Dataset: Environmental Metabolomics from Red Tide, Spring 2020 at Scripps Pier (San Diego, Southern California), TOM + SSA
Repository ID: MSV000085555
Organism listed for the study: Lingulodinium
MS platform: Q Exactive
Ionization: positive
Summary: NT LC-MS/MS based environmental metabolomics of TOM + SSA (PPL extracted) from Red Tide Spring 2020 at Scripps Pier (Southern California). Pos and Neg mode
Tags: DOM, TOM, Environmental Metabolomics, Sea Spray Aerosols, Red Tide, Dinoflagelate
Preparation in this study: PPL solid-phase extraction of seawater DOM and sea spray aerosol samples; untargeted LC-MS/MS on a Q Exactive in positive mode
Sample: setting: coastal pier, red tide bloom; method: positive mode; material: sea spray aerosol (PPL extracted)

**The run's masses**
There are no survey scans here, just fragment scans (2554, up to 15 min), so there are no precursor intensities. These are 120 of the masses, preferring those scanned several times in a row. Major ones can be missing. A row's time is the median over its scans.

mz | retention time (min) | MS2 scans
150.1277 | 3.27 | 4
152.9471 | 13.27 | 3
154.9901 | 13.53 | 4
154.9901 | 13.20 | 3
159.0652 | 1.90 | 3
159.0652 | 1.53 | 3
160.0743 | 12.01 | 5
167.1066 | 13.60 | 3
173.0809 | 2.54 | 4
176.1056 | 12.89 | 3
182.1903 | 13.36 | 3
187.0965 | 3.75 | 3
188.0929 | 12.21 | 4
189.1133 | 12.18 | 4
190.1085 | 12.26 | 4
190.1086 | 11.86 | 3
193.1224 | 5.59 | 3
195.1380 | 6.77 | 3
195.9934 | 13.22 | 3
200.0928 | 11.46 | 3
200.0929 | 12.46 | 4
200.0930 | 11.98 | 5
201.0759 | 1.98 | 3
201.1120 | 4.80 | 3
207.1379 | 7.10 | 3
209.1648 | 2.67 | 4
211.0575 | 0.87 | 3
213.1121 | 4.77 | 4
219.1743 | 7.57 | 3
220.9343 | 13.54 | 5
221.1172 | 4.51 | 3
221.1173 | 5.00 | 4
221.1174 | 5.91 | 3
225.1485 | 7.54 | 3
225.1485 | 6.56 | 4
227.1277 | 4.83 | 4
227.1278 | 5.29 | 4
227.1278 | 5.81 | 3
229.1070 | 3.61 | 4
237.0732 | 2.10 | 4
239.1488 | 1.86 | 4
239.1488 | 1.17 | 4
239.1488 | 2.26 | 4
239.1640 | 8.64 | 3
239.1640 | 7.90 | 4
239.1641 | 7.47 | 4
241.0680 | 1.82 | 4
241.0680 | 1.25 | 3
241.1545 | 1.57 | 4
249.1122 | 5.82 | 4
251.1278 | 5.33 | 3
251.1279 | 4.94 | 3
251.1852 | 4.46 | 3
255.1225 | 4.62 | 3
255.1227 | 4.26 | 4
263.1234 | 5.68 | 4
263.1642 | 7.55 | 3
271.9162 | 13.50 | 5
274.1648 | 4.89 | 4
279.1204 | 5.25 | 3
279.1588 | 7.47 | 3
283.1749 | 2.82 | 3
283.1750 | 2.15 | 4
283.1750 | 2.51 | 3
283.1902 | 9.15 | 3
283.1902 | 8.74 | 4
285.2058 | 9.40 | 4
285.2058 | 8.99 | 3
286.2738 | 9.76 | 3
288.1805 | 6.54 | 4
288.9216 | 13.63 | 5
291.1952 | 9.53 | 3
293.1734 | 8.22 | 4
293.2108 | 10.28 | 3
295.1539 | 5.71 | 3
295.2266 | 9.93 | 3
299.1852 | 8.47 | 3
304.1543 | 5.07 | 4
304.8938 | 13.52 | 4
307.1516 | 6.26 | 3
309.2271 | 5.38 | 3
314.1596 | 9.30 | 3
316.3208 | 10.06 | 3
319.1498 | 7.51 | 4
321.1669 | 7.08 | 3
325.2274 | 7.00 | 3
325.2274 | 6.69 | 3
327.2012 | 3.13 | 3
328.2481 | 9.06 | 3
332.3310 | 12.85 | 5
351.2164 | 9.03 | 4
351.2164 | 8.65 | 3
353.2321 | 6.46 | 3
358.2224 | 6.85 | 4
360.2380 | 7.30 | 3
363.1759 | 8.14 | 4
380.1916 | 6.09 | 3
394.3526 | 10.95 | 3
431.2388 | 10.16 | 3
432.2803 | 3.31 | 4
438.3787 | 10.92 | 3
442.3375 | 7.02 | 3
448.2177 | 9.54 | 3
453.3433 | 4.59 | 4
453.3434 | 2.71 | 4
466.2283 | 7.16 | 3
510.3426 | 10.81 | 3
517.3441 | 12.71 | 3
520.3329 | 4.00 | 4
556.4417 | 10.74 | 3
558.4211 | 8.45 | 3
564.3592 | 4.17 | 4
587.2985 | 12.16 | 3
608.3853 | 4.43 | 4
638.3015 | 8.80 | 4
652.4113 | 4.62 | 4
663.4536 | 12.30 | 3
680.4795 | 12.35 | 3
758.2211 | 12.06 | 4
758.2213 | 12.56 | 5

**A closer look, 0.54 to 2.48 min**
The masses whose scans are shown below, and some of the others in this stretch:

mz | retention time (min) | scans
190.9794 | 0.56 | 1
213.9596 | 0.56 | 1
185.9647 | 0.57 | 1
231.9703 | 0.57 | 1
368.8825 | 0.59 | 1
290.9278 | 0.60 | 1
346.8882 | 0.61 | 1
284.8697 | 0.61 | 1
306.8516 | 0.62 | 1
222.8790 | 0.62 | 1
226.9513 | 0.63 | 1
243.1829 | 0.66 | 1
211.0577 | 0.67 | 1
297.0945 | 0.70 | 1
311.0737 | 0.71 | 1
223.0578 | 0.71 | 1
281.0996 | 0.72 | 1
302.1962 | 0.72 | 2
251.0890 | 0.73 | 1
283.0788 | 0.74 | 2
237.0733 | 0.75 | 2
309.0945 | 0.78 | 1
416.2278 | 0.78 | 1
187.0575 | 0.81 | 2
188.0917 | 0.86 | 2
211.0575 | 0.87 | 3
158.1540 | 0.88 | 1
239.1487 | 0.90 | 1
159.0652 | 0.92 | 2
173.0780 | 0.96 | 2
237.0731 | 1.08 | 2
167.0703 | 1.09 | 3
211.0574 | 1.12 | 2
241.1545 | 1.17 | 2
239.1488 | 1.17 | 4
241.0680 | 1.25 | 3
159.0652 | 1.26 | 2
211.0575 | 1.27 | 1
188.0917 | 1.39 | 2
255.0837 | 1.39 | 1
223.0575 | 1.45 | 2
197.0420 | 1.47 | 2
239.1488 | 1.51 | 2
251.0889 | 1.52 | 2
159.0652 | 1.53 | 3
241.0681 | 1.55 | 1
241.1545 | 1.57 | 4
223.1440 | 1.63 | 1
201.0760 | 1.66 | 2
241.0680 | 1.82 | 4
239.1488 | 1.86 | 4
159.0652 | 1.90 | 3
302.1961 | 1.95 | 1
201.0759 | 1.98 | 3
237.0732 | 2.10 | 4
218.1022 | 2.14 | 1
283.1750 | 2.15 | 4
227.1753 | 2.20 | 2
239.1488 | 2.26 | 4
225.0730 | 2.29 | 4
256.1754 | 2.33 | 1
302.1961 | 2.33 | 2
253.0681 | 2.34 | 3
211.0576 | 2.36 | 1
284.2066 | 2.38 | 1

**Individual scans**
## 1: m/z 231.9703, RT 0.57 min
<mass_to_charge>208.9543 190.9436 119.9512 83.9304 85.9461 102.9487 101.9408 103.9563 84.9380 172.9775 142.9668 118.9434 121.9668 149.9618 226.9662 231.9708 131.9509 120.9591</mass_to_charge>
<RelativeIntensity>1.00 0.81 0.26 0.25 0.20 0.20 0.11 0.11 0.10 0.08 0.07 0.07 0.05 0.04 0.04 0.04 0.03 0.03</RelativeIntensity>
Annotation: Reads as inorganic or metal-containing ion.

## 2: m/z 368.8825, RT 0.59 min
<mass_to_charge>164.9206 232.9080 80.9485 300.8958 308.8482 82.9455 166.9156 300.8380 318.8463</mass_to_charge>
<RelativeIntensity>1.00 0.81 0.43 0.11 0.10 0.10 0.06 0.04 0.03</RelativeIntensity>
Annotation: Reads as inorganic or metal-containing ion.

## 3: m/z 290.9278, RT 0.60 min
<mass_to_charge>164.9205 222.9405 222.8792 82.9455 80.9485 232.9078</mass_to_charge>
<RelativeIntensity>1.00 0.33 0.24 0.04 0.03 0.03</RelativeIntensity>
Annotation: Reads as inorganic or metal-containing ion.

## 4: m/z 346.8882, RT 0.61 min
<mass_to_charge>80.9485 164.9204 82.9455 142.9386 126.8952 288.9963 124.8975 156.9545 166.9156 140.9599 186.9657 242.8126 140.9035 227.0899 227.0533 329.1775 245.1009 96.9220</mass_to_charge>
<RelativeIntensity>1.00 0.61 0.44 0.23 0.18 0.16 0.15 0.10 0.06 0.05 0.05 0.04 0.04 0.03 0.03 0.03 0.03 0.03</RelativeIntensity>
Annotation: Reads as inorganic or metal-containing ion.

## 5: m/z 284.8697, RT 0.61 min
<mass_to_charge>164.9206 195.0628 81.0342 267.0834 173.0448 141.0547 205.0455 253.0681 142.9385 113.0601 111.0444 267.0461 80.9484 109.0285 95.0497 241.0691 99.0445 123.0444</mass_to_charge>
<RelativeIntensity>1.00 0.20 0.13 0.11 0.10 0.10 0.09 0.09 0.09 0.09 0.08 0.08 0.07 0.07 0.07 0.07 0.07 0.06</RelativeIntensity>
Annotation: By mass alone: 81.0342 C5H5O+.

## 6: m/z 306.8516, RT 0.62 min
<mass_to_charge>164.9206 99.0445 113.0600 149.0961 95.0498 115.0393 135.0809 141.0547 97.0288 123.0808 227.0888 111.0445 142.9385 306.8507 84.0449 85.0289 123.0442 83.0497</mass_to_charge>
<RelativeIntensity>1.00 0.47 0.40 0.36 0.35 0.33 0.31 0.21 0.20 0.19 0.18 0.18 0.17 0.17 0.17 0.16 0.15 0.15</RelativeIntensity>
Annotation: By mass alone: 99.0445 C5H7O2+, 97.0288 C5H5O2+, 95.0498 C6H7O+, 85.0289 C4H5O2+, 84.0449 C4H6NO+, 83.0497 C5H7O+.

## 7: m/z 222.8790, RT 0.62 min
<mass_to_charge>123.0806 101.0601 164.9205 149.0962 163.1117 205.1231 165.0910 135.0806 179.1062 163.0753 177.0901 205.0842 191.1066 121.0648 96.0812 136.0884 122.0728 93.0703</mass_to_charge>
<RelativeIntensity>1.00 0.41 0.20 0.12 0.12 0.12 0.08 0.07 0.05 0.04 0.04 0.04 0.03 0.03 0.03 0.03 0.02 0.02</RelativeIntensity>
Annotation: No confident match or formula.

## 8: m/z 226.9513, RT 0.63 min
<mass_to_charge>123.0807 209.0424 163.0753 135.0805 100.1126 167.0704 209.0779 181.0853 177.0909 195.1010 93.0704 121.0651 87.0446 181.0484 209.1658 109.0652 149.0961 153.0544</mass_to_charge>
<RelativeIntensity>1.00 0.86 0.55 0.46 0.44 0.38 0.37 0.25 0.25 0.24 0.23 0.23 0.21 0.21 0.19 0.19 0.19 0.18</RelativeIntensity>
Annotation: Reads as salt cluster ion. A better scan would help confirm this.

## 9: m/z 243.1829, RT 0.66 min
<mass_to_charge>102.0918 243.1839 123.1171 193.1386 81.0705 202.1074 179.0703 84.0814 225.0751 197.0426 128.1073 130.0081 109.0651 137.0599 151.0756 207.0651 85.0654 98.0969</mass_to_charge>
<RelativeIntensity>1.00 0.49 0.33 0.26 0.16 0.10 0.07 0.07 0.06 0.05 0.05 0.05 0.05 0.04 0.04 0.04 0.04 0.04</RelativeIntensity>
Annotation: By mass alone: 123.1171 C9H15+, 102.0918 C5H12NO+, 84.0814 C5H10N+, 81.0705 C6H9+.

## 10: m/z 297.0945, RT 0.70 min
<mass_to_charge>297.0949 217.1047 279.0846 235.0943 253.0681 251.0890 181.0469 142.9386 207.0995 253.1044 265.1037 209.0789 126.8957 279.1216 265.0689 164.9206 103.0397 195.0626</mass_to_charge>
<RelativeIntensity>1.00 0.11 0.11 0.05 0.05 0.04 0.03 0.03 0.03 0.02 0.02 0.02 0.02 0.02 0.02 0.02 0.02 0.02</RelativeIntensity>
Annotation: Ion C12H18NaO7+, likely [M+Na]+ of C12H18O7; structure open.
Peak formulas, by exact mass: m/z 103.0397 C4H7O3+; m/z 181.0469 C7H10NaO4+; m/z 195.0626 C8H12NaO4+; m/z 207.0995 C10H16NaO3+; m/z 209.0789 C9H14NaO4+; m/z 235.0943 C11H16NaO4+; m/z 251.0890 C11H16NaO5+; m/z 253.0681 C10H14NaO6+; m/z 253.1044 C11H18NaO5+; m/z 265.0689 C11H14NaO6+; m/z 279.0846 C12H16NaO6+; m/z 297.0949 C12H18NaO7+ precursor

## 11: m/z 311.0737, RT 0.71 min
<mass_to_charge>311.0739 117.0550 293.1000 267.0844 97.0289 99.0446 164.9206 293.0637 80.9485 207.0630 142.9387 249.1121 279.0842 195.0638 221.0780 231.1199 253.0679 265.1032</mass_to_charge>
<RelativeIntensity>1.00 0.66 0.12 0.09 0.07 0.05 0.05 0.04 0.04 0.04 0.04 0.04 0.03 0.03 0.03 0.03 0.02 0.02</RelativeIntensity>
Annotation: Ion formula C12H16NaO8+; adduct and structure open.
Peak formulas, by exact mass: m/z 97.0289 C5H5O2+; m/z 99.0446 C5H7O2+; m/z 117.0550 C5H9O3+; m/z 195.0638 C8H12NaO4+; m/z 207.0630 C9H12NaO4+; m/z 221.0780 C10H14NaO4+; m/z 267.0844 C11H16NaO6+; m/z 293.0637 C12H14NaO7+; m/z 311.0739 C12H16NaO8+ precursor

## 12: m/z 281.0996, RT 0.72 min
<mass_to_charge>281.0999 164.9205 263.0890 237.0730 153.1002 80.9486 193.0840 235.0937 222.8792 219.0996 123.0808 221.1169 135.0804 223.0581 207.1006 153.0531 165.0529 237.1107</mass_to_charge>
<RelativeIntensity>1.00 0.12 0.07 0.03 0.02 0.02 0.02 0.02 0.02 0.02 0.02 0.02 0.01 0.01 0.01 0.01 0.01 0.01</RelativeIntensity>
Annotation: Ion C12H18NaO6+, likely [M+Na]+ of C12H18O6; structure open.

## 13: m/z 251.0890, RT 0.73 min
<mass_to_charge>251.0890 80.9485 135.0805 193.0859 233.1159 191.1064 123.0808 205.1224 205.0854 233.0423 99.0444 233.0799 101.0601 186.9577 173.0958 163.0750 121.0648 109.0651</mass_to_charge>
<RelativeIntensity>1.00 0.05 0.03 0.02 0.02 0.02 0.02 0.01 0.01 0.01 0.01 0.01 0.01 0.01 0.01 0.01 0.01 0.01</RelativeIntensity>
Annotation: Tentative composition C11H16NaO5+. May be an in-source fragment.
Peak formulas, by exact mass: m/z 99.0444 C5H7O2+; m/z 101.0601 C5H9O2+; m/z 109.0651 C7H9O+; m/z 121.0648 C8H9O+; m/z 163.0750 C10H11O2+; m/z 193.0859 C11H13O3+; m/z 251.0890 C11H16NaO5+ precursor

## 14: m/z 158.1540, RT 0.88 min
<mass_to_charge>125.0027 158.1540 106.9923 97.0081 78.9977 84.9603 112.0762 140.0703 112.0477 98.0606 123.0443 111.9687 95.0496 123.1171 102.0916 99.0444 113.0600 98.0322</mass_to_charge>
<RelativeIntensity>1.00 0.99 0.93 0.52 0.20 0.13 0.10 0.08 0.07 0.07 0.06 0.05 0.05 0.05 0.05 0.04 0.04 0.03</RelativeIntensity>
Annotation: Tentative composition C9H20NO+. This spectrum alone may not be enough to confirm it. Much of the strong signal is not assigned to this ion.

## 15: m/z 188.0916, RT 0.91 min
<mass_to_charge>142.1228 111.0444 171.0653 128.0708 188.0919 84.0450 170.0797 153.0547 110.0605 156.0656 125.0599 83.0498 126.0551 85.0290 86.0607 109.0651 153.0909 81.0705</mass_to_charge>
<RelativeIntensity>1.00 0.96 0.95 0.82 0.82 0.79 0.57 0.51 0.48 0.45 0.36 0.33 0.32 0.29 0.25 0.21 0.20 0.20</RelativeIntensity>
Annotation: Ion formula C8H14NO4+; adduct and structure open.
Peak formulas, by exact mass: m/z 81.0705 C6H9+; m/z 83.0498 C5H7O+; m/z 84.0450 C4H6NO+; m/z 85.0290 C4H5O2+; m/z 86.0607 C4H8NO+; m/z 109.0651 C7H9O+; m/z 110.0605 C6H8NO+; m/z 111.0444 C6H7O2+; m/z 125.0599 C7H9O2+; m/z 126.0551 C6H8NO2+; m/z 128.0708 C6H10NO2+; m/z 153.0547 C8H9O3+; m/z 156.0656 C7H10NO3+; m/z 171.0653 C8H11O4+; m/z 188.0919 C8H14NO4+ precursor

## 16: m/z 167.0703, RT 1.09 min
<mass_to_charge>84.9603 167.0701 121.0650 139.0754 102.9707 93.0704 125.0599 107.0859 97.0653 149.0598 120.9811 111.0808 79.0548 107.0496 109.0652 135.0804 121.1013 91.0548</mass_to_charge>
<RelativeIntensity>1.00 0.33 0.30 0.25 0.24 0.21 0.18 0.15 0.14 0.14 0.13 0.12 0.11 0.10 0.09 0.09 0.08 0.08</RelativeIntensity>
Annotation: Ion formula C9H11O3+; adduct and structure open.
Peak formulas, by exact mass: m/z 79.0548 C6H7+; m/z 91.0548 C7H7+; m/z 93.0704 C7H9+; m/z 97.0653 C6H9O+; m/z 107.0496 C7H7O+; m/z 109.0652 C7H9O+; m/z 111.0808 C7H11O+; m/z 121.0650 C8H9O+; m/z 125.0599 C7H9O2+; m/z 139.0754 C8H11O2+; m/z 149.0598 C9H9O2+; m/z 167.0701 C9H11O3+ precursor

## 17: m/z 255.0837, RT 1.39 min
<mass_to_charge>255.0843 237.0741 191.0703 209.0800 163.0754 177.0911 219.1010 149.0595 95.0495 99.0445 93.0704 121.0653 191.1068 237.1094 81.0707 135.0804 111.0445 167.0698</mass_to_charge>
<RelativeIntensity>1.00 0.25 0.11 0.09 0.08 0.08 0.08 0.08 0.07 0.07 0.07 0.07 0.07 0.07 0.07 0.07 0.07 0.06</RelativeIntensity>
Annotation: Ion C10H16NaO6+, likely [M+Na]+ of C10H16O6; structure open.
Peak formulas, by exact mass: m/z 81.0707 C6H9+; m/z 93.0704 C7H9+; m/z 95.0495 C6H7O+; m/z 99.0445 C5H7O2+; m/z 111.0445 C6H7O2+; m/z 121.0653 C8H9O+; m/z 149.0595 C9H9O2+; m/z 163.0754 C10H11O2+; m/z 167.0698 C9H11O3+; m/z 237.0741 C10H14NaO5+; m/z 255.0843 C10H16NaO6+ precursor

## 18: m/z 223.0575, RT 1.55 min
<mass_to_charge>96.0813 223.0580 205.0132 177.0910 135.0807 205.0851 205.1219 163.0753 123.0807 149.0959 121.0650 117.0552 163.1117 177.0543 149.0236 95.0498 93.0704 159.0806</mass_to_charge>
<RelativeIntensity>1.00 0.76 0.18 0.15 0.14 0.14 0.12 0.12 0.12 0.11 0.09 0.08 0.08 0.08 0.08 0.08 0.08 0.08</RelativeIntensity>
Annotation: Ion C9H12NaO5+, likely [M+Na]+ of C9H12O5; structure open.

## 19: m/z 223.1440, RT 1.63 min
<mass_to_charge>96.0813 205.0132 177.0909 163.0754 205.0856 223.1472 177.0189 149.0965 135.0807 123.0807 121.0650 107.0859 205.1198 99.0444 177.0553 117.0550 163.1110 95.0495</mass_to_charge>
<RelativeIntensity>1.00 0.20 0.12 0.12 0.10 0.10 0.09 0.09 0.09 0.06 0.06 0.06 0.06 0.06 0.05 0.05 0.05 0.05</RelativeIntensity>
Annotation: Tentative composition C12H19N2O2+.
Peak formulas, by exact mass: m/z 95.0495 C6H7O+; m/z 96.0813 C6H10N+; m/z 99.0444 C5H7O2+; m/z 107.0859 C8H11+; m/z 121.0650 C8H9O+; m/z 163.0754 C10H11O2+; m/z 177.0909 C11H13O2+; m/z 223.1472 C12H19N2O2+ precursor

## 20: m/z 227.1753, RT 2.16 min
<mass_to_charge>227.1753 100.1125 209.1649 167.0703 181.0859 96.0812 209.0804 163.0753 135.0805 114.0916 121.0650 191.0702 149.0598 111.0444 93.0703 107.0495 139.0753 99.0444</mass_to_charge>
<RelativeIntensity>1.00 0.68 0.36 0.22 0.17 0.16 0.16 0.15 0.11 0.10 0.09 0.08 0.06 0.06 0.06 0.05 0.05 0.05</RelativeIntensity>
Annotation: Tentative composition C12H23N2O2+.
Peak formulas, by exact mass: m/z 93.0703 C7H9+; m/z 96.0812 C6H10N+; m/z 99.0444 C5H7O2+; m/z 100.1125 C6H14N+; m/z 107.0495 C7H7O+; m/z 111.0444 C6H7O2+; m/z 114.0916 C6H12NO+; m/z 121.0650 C8H9O+; m/z 139.0753 C8H11O2+; m/z 209.1649 C12H21N2O+; m/z 227.1753 C12H23N2O2+ precursor

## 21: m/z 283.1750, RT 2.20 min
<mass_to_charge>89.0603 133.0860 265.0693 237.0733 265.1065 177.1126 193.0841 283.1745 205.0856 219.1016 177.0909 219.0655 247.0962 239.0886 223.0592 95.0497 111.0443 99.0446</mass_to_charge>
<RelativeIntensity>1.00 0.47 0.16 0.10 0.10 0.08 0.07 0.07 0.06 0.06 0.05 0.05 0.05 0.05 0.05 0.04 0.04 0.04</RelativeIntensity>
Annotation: Tentatively Hexaethylene glycol, OCCOCCOCCOCCOCCOCCO (C12H26O7, [M+H]+).
Possible structures for C12H26O7 [M+H]+ (probability): Hexaethylene glycol, OCCOCCOCCOCCOCCOCCO (0.61); none of these (0.39)
Peak formulas, by exact mass: m/z 89.0603 C4H9O2+; m/z 95.0497 C6H7O+; m/z 99.0446 C5H7O2+; m/z 111.0443 C6H7O2+; m/z 177.1126 C8H17O4+; m/z 283.1745 C12H27O7+ precursor

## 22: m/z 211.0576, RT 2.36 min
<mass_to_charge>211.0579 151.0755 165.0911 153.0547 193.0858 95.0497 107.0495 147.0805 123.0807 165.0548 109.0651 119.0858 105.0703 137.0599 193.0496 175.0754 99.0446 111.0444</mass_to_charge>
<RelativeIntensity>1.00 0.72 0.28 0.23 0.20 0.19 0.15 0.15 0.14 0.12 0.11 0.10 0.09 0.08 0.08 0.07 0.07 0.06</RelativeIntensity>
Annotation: By mass alone: 111.0444 C6H7O2+, 109.0651 C7H9O+, 99.0446 C5H7O2+, 95.0497 C6H7O+.

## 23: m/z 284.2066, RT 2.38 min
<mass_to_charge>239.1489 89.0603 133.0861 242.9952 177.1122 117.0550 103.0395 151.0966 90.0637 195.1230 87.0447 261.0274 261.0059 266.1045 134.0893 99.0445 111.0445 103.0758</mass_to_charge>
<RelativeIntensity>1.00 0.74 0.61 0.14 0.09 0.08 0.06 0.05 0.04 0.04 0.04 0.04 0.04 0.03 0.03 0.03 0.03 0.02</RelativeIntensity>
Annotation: Tentatively 3,6,9,12,15-Pentaoxaheptadecan-1-ol, CCOCCOCCOCCOCCOCCO (C12H26O6, [M+NH4]+).
Possible structures for C12H26O6 [M+NH4]+ (probability): 3,6,9,12,15-Pentaoxaheptadecan-1-ol, CCOCCOCCOCCOCCOCCO (0.53); none of these (0.47)
Peak formulas, by exact mass: m/z 89.0603 C4H9O2+; m/z 103.0395 C4H7O3+; m/z 117.0550 C5H9O3+; m/z 151.0966 C6H15O4+; m/z 239.1489 C10H23O6+

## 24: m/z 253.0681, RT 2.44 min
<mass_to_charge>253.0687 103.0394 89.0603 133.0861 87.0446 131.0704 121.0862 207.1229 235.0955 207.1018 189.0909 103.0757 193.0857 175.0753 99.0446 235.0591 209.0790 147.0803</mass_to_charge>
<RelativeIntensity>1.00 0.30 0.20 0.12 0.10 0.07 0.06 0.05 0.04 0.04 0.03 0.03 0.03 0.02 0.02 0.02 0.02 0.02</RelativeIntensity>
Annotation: Ion C10H14NaO6+, likely [M+Na]+ of C10H14O6; structure open.
Peak formulas, by exact mass: m/z 87.0446 C4H7O2+; m/z 89.0603 C4H9O2+; m/z 99.0446 C5H7O2+; m/z 103.0394 C4H7O3+; m/z 103.0757 C5H11O2+; m/z 131.0704 C6H11O3+; m/z 209.0790 C9H14NaO4+; m/z 235.0591 C10H12NaO5+; m/z 253.0687 C10H14NaO6+ precursor

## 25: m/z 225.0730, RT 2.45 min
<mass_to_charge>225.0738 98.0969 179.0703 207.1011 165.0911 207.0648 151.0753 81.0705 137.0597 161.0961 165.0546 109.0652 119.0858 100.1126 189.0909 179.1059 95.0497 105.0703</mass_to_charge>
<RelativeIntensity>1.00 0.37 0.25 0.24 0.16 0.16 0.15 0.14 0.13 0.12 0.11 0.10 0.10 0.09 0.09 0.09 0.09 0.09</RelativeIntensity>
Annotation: Tentative composition C9H14NaO5+.
Peak formulas, by exact mass: m/z 81.0705 C6H9+; m/z 95.0497 C6H7O+; m/z 105.0703 C8H9+; m/z 109.0652 C7H9O+; m/z 137.0597 C8H9O2+; m/z 151.0753 C9H11O2+; m/z 165.0546 C9H9O3+; m/z 225.0738 C9H14NaO5+ precursor

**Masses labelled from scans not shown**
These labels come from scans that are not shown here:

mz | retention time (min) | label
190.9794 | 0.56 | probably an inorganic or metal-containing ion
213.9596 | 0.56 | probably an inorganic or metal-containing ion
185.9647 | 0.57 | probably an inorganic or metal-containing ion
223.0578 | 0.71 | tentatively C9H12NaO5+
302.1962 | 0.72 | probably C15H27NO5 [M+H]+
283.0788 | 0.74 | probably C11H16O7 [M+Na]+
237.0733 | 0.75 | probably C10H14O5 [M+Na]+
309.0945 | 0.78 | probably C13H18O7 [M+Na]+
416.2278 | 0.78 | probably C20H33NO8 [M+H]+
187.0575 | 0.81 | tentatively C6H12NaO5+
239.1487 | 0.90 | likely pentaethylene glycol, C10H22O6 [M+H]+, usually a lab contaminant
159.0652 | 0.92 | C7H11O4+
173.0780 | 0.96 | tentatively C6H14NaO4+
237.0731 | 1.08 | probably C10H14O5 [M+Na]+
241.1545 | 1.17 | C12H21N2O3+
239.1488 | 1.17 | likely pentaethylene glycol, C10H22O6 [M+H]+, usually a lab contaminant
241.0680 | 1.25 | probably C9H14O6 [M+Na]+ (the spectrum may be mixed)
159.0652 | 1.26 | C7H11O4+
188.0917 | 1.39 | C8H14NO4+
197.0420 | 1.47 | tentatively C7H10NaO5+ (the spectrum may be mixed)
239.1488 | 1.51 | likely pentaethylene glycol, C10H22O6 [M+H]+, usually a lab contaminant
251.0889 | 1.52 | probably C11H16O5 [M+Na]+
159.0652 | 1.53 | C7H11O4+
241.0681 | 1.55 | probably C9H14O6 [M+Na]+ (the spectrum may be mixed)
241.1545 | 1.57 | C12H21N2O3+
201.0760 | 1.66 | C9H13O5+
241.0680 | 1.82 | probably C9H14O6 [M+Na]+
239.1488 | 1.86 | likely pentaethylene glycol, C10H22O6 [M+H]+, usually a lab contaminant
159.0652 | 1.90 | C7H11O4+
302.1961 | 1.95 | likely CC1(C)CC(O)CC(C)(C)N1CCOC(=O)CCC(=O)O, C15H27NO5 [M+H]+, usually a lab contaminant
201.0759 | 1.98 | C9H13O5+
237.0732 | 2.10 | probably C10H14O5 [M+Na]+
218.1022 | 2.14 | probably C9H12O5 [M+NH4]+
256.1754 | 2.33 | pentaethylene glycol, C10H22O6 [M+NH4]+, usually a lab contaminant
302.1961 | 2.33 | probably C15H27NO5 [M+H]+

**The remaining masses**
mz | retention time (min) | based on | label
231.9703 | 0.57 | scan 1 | probably an inorganic or metal-containing ion
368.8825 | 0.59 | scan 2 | probably an inorganic or metal-containing ion
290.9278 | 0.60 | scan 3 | probably an inorganic or metal-containing ion
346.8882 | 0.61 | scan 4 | probably an inorganic or metal-containing ion
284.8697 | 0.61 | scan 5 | no label
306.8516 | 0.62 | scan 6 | no label
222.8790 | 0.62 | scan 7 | no label
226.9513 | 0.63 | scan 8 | probably a salt cluster ion
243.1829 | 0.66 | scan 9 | no label
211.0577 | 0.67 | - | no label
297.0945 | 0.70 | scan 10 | probably C12H18O7 [M+Na]+
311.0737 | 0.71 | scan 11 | C12H16NaO8+
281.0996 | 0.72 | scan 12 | probably C12H18O6 [M+Na]+
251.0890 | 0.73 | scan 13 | tentatively C11H16NaO5+
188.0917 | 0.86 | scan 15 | C8H14NO4+
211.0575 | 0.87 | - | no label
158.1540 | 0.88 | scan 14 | tentatively C9H20NO+ (the spectrum may be mixed)
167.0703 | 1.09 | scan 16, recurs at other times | C9H11O3+ (perhaps background, or a peak's tail)
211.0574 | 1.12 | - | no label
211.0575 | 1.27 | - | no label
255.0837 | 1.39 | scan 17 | probably C10H16O6 [M+Na]+
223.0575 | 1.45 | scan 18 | probably C9H12O5 [M+Na]+
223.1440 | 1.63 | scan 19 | tentatively C12H19N2O2+
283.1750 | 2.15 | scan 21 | tentatively Hexaethylene glycol, C12H26O7 [M+H]+, usually a lab contaminant
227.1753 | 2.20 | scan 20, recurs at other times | tentatively C12H23N2O2+ (perhaps background, or a peak's tail)
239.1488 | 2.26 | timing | probably [M+H]+ of the molecule that gives 256.1754 (pentaethylene glycol), usually a lab contaminant
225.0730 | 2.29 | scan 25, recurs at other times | tentatively C9H14NaO5+ (perhaps background, or a peak's tail)
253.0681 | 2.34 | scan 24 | probably C10H14O6 [M+Na]+
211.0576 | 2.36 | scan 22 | no label
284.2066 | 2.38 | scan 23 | tentatively 3,6,9,12,15-Pentaoxaheptadecan-1-ol, C12H26O6 [M+NH4]+, usually a lab contaminant

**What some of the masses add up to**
- At 2.33 min, 2 masses probably come from one molecule, pentaethylene glycol (C10H22O6), usually a lab contaminant: 256.1754 [M+NH4]+ and 239.1488 [M+H]+.